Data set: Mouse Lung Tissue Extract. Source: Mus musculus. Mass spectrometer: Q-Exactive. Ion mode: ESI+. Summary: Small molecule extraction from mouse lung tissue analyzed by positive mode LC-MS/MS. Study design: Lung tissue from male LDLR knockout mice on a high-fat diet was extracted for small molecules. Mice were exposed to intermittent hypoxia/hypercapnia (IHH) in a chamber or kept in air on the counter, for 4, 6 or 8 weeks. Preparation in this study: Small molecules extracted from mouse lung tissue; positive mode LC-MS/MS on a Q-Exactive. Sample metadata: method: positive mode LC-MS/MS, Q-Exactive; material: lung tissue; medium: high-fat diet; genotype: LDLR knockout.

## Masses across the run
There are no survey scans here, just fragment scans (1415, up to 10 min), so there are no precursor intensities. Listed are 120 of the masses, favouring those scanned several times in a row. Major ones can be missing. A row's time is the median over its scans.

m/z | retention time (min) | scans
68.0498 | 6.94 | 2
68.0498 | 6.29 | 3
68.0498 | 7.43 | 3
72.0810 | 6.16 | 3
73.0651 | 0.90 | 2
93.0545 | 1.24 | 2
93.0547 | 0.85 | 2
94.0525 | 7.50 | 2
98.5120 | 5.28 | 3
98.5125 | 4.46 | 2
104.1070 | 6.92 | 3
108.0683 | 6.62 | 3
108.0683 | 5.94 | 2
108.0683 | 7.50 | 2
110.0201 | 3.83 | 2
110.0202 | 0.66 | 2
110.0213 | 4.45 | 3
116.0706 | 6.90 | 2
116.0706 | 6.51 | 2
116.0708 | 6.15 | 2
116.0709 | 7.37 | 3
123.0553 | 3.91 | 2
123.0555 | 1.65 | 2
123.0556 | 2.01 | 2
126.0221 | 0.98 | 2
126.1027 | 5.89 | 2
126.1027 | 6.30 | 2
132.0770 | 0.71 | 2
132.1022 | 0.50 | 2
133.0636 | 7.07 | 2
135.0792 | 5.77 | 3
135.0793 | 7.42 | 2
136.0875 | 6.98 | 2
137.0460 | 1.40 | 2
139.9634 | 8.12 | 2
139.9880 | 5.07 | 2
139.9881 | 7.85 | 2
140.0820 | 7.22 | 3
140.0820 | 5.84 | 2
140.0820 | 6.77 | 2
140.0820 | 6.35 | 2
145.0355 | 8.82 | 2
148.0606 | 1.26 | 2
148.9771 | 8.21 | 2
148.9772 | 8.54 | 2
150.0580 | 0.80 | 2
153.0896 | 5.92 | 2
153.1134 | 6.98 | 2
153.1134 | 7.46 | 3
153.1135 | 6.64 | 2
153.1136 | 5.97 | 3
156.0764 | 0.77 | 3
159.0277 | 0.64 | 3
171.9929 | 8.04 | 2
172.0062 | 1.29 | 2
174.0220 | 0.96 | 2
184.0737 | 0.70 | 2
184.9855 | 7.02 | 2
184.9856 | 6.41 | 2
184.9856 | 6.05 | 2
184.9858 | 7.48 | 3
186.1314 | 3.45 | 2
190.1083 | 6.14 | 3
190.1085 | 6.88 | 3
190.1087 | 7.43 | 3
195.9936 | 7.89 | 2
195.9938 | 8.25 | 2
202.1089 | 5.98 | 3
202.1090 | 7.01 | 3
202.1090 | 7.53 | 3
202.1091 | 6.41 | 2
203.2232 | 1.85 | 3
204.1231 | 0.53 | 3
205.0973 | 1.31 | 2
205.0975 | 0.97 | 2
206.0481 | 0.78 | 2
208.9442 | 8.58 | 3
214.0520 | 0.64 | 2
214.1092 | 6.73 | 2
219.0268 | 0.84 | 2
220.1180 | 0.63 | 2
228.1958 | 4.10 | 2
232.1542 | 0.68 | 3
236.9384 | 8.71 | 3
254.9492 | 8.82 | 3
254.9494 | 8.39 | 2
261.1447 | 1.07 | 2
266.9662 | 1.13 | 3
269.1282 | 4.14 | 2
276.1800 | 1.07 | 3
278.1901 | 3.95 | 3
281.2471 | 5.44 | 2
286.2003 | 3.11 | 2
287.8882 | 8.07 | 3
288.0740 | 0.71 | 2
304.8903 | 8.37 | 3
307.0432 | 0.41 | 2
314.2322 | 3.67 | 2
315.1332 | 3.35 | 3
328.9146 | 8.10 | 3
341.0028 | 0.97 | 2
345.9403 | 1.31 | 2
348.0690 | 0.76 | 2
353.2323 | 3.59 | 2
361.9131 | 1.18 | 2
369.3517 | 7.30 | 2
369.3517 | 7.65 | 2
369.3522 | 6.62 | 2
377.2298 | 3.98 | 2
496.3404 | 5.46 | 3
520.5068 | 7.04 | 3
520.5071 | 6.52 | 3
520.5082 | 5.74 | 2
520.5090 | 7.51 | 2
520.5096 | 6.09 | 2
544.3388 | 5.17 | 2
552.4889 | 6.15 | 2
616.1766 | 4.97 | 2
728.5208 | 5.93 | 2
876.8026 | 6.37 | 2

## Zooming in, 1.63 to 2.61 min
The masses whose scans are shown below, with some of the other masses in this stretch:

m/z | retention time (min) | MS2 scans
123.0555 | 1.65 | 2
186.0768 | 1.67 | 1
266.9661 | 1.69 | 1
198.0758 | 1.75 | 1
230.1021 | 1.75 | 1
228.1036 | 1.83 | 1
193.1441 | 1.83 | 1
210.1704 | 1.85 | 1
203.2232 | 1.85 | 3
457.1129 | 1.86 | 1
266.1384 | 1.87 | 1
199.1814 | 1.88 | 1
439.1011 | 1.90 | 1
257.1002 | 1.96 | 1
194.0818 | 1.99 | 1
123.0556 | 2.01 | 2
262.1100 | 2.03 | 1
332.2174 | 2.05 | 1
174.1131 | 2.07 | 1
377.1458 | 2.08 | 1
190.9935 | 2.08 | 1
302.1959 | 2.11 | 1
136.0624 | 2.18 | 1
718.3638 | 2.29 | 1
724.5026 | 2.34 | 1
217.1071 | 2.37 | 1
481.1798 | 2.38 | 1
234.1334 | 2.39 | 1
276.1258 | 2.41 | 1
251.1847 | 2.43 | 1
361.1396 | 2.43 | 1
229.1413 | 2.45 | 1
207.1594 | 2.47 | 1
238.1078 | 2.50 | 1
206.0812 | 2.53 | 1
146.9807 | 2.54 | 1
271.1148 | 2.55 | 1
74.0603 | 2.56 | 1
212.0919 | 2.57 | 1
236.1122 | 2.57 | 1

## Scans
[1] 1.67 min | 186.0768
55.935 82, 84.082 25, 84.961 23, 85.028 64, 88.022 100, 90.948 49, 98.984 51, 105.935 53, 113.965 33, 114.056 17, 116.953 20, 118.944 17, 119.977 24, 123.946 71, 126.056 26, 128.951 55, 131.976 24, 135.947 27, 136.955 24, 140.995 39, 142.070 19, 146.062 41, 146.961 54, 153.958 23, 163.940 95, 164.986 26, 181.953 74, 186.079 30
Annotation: Likely inorganic or metal-containing ion.

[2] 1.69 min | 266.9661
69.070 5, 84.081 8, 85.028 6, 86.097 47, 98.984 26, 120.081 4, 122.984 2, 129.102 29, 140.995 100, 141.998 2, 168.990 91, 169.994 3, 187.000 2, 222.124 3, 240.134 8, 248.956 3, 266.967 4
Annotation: Losses from the precursor: H3PO4 to 168.990.

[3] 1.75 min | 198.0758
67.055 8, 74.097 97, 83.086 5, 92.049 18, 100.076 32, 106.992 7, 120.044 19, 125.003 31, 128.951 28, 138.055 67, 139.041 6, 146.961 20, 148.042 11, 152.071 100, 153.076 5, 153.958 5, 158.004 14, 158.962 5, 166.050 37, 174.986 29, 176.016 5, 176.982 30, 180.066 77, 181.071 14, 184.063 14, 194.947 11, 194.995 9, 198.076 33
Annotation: Tentative composition C9H12NO4+. Possibly formed in the source.
Peaks:
- 67.055 C5H7+ loss of C4H5NO4
- 83.086 C6H11+ loss of C3HNO4
- 92.049 C6H6N+ loss of C3H6O4
- 100.076 C5H10NO+ loss of C4H2O3
- 120.044 C7H6NO+ loss of C2H6O3
- 138.055 C7H8NO2+ loss of C2H4O2
- 152.071 C8H10NO2+ loss of CH2O2
- 166.050 C8H8NO3+ loss of CH4O
- 180.066 C9H10NO3+ loss of H2O
- 198.076 precursor

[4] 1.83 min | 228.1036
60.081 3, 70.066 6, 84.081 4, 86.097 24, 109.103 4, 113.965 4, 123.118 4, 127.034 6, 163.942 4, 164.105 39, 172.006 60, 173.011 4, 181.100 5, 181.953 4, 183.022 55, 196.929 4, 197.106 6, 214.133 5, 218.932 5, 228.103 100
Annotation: Tentative composition C9H19NNaO2S+.

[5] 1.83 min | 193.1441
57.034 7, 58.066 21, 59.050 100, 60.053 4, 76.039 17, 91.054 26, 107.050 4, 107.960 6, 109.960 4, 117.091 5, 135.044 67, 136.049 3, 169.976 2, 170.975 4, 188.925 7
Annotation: Ion C9H21O4+, likely [M+H]+ of C9H20O4; structure open. Likely class: Organooxygen compounds.
Ranked candidates for C9H20O4 [M+H]+:
- 2-[2-(2-hydroxypropoxy)propoxy]propan-1-ol, CC(O)COC(C)COC(C)CO, p=11%
- 2-[2-(3-hydroxypropoxy)propoxy]propan-1-ol, CC(CO)OCC(C)OCCCO, p=4%
- other, p=85%
Peaks:
- 57.034 C3H5O+
- 59.050 C3H7O+ loss of C6H14O3
- 91.054 C7H7+
- 117.091 C6H13O2+ loss of C3H8O2

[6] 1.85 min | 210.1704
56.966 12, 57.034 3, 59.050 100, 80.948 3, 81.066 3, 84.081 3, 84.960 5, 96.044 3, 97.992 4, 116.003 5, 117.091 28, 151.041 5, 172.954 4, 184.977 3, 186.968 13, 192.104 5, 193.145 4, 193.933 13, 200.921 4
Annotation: Elutes with scan 5, and the two masses fit one molecule, C9H20O4, as [M+H]+ there and [M+NH4]+ here. So this ion is probably C9H24NO4+.
Peaks:
- 59.050 C3H7O+
- 117.091 C6H13O2+

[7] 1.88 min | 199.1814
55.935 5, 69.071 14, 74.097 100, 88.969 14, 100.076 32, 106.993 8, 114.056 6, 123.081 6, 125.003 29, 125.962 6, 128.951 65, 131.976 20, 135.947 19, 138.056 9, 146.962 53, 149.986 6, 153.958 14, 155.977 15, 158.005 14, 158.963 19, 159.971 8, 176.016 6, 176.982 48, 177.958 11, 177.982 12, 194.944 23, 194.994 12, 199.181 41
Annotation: Ion C11H23N2O+, likely [M+H]+ of C11H22N2O; structure open. Some main peaks are unassigned, so the spectrum may be mixed.

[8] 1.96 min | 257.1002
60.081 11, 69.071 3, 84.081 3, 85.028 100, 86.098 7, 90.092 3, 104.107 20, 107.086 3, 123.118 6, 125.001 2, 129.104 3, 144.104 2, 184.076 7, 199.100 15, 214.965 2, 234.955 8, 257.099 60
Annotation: Ion C10H18NaO6+, likely [M+Na]+ of C10H18O6; structure open. This ion alone may not settle the call.
Peaks:
- 85.028 C4H5O2+ loss of C6H13NaO4
- 257.099 precursor

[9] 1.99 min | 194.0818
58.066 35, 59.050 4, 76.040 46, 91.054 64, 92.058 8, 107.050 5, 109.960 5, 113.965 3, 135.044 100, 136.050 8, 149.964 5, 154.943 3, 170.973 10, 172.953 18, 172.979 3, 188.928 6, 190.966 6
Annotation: Likely Phenylacetylglycine, O=C(O)CNC(=O)Cc1ccccc1 (C10H11NO3, [M+H]+). Likely class: Carboxylic acids and derivatives.
Ranked candidates for C10H11NO3 [M+H]+:
- Phenylacetylglycine, O=C(O)CNC(=O)Cc1ccccc1, p=87%
- other, p=13%
Peaks:
- 58.066 C3H8N+ loss of C7H4O3
- 59.050 C3H7O+ loss of C7H5NO2
- 76.040 C2H6NO2+ loss of C8H6O
- 91.054 C7H7+ benzyl/tropylium
- 107.050 C7H7O+ loss of C3H5NO2
- 135.044 C8H7O2+ loss of C2H5NO

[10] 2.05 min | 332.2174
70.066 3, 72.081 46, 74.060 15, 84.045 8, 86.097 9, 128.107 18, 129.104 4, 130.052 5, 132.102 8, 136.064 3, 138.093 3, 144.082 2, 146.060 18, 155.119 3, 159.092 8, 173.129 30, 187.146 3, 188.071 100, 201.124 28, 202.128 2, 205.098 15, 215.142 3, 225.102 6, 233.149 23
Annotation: Ion C15H30N3O5+, likely [M+H]+ of C15H29N3O5; structure open.
Peaks:
- 72.081 C4H10N+
- 74.060 C3H8NO+
- 84.045 C4H6NO+
- 86.097 C5H12N+
- 128.107 C7H14NO+
- 132.102 C6H14NO2+
- 146.060 C9H8NO+
- 159.092 C10H11N2+
- 173.129 C8H17N2O2+ loss of C7H13NO3
- 201.124 C9H17N2O3+ loss of C6H13NO2
- 233.149 C10H21N2O4+ loss of C5H9NO

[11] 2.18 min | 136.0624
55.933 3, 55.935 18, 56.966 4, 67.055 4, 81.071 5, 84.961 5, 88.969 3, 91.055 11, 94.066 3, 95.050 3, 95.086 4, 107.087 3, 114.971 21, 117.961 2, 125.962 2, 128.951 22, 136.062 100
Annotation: Tentative composition C5H6N5+. This spectrum alone may not be enough to confirm it.

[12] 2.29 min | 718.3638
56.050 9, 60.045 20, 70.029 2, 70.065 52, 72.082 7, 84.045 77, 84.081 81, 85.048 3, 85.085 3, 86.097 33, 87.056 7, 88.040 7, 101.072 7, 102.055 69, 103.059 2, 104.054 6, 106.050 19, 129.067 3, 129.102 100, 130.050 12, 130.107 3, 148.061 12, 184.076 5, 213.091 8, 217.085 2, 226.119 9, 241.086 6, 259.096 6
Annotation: Fragments with one fitting formula: 130.050 C5H8NO3+, 106.050 C3H8NO3+, 102.055 C4H8NO2+, 88.040 C3H6NO2+, 87.056 C3H7N2O+, 86.097 C5H12N+, 84.081 C5H10N+, 84.045 C4H6NO+, 72.082 C4H10N+, 70.065 C4H8N+, 60.045 C2H6NO+, 56.050 C3H6N+. Commonly read as 84.081 (lysine or pipecolate immonium), 84.045 (glutamate or glutamine fragment), 70.065 (proline immonium), though other structures fit.

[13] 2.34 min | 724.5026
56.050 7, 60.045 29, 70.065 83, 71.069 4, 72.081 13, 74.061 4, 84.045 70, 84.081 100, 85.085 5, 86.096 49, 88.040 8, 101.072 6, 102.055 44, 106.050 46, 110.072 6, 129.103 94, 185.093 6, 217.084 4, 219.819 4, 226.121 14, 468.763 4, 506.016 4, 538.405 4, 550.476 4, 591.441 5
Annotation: Fragments with one fitting formula: 106.050 C3H8NO3+, 102.055 C4H8NO2+, 101.072 C4H9N2O+, 88.040 C3H6NO2+, 86.096 C5H12N+, 84.081 C5H10N+, 84.045 C4H6NO+, 72.081 C4H10N+, 70.065 C4H8N+, 60.045 C2H6NO+, 56.050 C3H6N+. Commonly read as 86.096 (leucine or isoleucine immonium), 84.081 (lysine or pipecolate immonium), 84.045 (glutamate or glutamine fragment), though other structures fit.

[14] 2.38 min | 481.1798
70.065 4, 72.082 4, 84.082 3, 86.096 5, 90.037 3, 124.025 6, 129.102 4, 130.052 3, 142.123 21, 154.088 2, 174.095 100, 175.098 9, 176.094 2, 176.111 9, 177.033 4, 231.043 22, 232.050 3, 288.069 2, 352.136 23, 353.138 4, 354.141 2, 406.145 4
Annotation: Ion C18H33N4O7S2+, likely [M+H]+ of C18H32N4O7S2; structure open. Likely class: Carboxylic acids and derivatives.
Peaks:
- 86.096 C5H12N+
- 142.123 C8H16NO+
- 174.095 C8H16NOS+
- 176.111 C8H18NOS+
- 352.136 C13H26N3O4S2+ loss of C5H7NO3
- 406.145 C16H28N3O5S2+ loss of C2H5NO2

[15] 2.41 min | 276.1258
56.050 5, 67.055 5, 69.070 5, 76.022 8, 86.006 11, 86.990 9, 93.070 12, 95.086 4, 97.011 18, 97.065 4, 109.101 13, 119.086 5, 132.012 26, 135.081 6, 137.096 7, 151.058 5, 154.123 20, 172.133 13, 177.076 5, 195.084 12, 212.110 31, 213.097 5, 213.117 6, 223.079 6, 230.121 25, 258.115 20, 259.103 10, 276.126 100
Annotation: [M+H]+ of C12H21NO4S; best candidate, uncertain: 2-(7-carboxyheptyl)-1,3-thiazolidine-4-carboxylic acid, O=C(O)CCCCCCCC1NC(C(=O)O)CS1. Likely class: Carboxylic acids and derivatives.
Ranked candidates for C12H21NO4S [M+H]+:
- 2-(7-carboxyheptyl)-1,3-thiazolidine-4-carboxylic acid, O=C(O)CCCCCCCC1NC(C(=O)O)CS1, p=68%
- other, p=32%
Peaks:
- 56.050 C3H6N+
- 67.055 C5H7+
- 69.070 C5H9+
- 76.022 C2H6NS+
- 86.006 C3H4NS+ loss of C9H18O4
- 86.990 C3H3OS+ loss of C9H19NO3
- 93.070 C7H9+ loss of C5H13NO4S
- 95.086 C7H11+ loss of C5H11NO4S
- 97.011 C5H5S+ loss of C7H17NO4
- 97.065 C6H9O+ loss of C6H13NO3S
- 109.101 C8H13+ loss of C4H9NO4S
- 119.086 C9H11+
- 132.012 C4H6NO2S+ loss of C8H16O2
- 135.081 C9H11O+
- 137.096 C9H13O+ loss of C3H9NO3S
- 151.058 C9H11S+
- 154.123 C9H16NO+ loss of C3H6O3S
- 172.133 C9H18NO2+ loss of C3H4O2S
- 195.084 C11H15OS+
- 212.110 C11H18NOS+ loss of CH2O2 + H2O
- 223.079 C12H15O2S+ loss of 2 H2O + NH3
- 230.121 C11H20NO2S+ loss of CH2O2
- 258.115 C12H20NO3S+ loss of H2O
- 276.126 precursor

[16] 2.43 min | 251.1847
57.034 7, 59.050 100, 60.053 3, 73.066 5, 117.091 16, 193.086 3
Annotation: [M+H]+ of C12H26O5; best candidate, uncertain: Tetrapropylene glycol, CC(O)COC(C)COC(C)COC(C)CO. Likely class: Organooxygen compounds.
Ranked candidates for C12H26O5 [M+H]+:
- Tetrapropylene glycol, CC(O)COC(C)COC(C)COC(C)CO, p=52%
- CC(O)COCC(C)OC(C)COCC(C)O, p=7%
- 1-[2-[2-(2-hydroxypropoxy)propoxy]propoxy]propan-2-ol, CC(O)COCC(C)OCC(C)OCC(C)O, p=6%
- 3-[3-[3-(3-hydroxypropoxy)propoxy]propoxy]propan-1-ol, OCCCOCCCOCCCOCCCO, p=4%
- other, p=31%
Peaks:
- 57.034 C3H5O+
- 59.050 C3H7O+ loss of C9H20O4
- 73.066 C4H9O+ loss of C8H18O4
- 117.091 C6H13O2+ loss of C6H14O3

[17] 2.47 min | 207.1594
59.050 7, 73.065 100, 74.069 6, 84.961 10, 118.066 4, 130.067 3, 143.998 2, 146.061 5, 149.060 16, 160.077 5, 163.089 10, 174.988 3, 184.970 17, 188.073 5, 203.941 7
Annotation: Tentative composition C10H23O4+. This spectrum alone may not be enough to confirm it.
Ranked candidates for C10H22O4 [M+H]+:
- 3-[3-(3-methoxypropoxy)propoxy]propan-1-ol, COCCCOCCCOCCCO, p=13%
- COCC(C)OCC(C)OCC(C)O, p=8%
- other, p=79%
Peaks:
- 59.050 C3H7O+ loss of C7H16O3
- 73.065 C4H9O+ loss of C6H14O3

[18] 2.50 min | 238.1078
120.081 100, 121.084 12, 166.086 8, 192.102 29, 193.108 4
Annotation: [M+H]+ of C12H15NO4; best candidate, uncertain: N-lactoyl-phenylalanine, CC(O)C(=O)NC(Cc1ccccc1)C(=O)O. Likely class: Carboxylic acids and derivatives.
Ranked candidates for C12H15NO4 [M+H]+:
- N-lactoyl-phenylalanine, CC(O)C(=O)NC(Cc1ccccc1)C(=O)O, p=60%
- 3-hydroxypropionyl phenylalanine, O=C(CCO)NC(Cc1ccccc1)C(=O)O, p=7%
- other, p=33%
Peaks:
- 120.081 C8H10N+ loss of C4H6O4
- 166.086 C9H12NO2+ loss of C3H4O2
- 192.102 C11H14NO2+ loss of CH2O2

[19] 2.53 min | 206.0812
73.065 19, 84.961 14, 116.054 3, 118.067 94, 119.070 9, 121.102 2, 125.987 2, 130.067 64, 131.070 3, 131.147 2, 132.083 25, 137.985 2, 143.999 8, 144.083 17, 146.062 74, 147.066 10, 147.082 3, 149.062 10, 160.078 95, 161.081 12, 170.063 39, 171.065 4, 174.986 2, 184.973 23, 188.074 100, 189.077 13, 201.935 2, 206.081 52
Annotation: Ion formula C11H12NO3+; adduct and structure open. This scan alone may not settle the call. Some main peaks are unassigned, so the spectrum may be mixed.

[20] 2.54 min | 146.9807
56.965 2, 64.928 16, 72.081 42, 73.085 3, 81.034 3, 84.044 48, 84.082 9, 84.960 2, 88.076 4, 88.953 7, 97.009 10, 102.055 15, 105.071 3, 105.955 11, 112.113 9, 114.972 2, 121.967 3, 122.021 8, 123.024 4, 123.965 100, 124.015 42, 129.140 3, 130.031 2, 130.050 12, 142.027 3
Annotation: Unknown.

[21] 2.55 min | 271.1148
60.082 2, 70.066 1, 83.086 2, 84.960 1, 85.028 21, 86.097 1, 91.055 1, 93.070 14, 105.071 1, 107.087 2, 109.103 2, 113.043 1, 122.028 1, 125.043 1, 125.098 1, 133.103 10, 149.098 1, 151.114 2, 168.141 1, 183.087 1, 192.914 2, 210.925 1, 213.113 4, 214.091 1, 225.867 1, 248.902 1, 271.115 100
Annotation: Ion C11H20NaO6+, likely [M+Na]+ of C11H20O6; structure open. This ion alone may not settle the call.
Peaks:
- 83.086 C6H11+ loss of C5H9NaO6
- 85.028 C4H5O2+ loss of C7H15NaO4
- 93.070 C7H9+
- 105.071 C8H9+
- 107.087 C8H11+
- 183.087 C6H15O6+ loss of C5H5Na
- 213.113 C11H17O4+
- 271.115 precursor

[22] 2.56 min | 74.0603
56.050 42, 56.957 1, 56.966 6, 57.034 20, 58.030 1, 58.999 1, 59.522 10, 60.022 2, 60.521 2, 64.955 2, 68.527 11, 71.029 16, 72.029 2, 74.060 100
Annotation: Ion C3H8NO+, likely [M+H]+ of C3H7NO; structure open.
Ranked candidates for C3H7NO [M+H]+:
- Aminoacetone, CC(=O)CN, p=25%
- Propanamide, CCC(N)=O, p=4%
- 3-Aminopropanal, NCCC=O, p=3%
- other, p=68%
Peaks:
- 56.050 C3H6N+ loss of H2O
- 57.034 C3H5O+ loss of NH3
- 74.060 precursor

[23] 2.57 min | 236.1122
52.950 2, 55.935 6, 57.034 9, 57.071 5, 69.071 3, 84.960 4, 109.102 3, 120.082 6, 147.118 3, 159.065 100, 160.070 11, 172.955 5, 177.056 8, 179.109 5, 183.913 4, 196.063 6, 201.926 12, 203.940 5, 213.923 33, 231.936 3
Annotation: Likely triacetin, CC(=O)OCC(COC(C)=O)OC(C)=O (C9H14O6, [M+NH4]+).
Ranked candidates for C9H14O6 [M+NH4]+:
- triacetin, CC(=O)OCC(COC(C)=O)OC(C)=O, p=73%
- 1,1-diacetyloxypropan-2-yl acetate, CC(=O)OC(C)C(OC(C)=O)OC(C)=O, p=9%
- 2,2-diacetyloxypropyl acetate, CC(=O)OCC(C)(OC(C)=O)OC(C)=O, p=4%
- other, p=14%
Peaks:
- 57.034 C3H5O+ loss of C6H13NO5
- 57.071 C4H9+ loss of C5H9NO6
- 159.065 C7H11O4+ loss of C2H7NO2

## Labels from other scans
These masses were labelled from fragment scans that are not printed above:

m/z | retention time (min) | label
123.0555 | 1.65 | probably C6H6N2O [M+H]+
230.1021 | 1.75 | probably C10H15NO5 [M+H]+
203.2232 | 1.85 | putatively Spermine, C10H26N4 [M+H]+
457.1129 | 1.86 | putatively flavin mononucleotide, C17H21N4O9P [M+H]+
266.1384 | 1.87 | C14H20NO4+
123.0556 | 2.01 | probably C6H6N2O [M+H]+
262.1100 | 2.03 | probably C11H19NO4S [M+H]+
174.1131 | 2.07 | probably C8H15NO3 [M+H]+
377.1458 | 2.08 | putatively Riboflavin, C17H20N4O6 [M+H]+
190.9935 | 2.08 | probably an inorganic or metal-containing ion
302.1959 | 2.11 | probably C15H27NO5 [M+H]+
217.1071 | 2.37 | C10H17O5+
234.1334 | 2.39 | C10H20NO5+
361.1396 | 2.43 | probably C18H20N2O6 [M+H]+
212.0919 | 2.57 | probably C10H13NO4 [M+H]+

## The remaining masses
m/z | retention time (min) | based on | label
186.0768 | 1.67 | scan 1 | probably an inorganic or metal-containing ion
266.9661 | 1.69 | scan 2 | unknown
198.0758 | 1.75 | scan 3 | tentatively C9H12NO4+
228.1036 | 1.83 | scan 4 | tentatively C9H19NNaO2S+
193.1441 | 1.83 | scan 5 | probably C9H20O4 [M+H]+
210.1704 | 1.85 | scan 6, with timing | probably [M+NH4]+ of the molecule that gives 193.1441 (C9H20O4)
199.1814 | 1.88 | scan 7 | probably C11H22N2O [M+H]+ (the spectrum may be mixed)
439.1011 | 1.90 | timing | probably [M+H-H2O]+ of the molecule that gives 457.1129 (putatively flavin mononucleotide)
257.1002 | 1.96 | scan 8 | probably C10H18O6 [M+Na]+
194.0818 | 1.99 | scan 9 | likely Phenylacetylglycine, C10H11NO3 [M+H]+
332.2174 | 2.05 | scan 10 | probably C15H29N3O5 [M+H]+
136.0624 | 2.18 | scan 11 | tentatively C5H6N5+
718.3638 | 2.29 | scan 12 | unknown
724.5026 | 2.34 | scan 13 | unknown
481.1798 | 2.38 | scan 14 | probably C18H32N4O7S2 [M+H]+
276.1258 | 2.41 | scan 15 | tentatively 2-(7-carboxyheptyl)-1,3-thiazolidine-4-carboxylic acid, C12H21NO4S [M+H]+
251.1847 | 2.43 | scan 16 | tentatively Tetrapropylene glycol, C12H26O5 [M+H]+, usually a lab contaminant
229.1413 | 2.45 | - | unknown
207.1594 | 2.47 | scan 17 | tentatively C10H23O4+
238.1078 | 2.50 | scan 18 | tentatively N-lactoyl-phenylalanine, C12H15NO4 [M+H]+
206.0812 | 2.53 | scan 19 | probably C11H12NO3+ (the spectrum may be mixed)
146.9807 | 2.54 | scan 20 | unknown
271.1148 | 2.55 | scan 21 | probably C11H20O6 [M+Na]+
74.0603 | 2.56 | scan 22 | probably C3H7NO [M+H]+
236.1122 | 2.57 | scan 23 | likely triacetin, C9H14O6 [M+NH4]+

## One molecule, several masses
- At 1.83 min, 2 masses probably come from one molecule, C9H20O4: 193.1441 [M+H]+ and 210.1704 [M+NH4]+.
- At 1.86 min, 2 masses probably come from one molecule, putatively flavin mononucleotide (C17H21N4O9P): 457.1129 [M+H]+ and 439.1011 [M+H-H2O]+.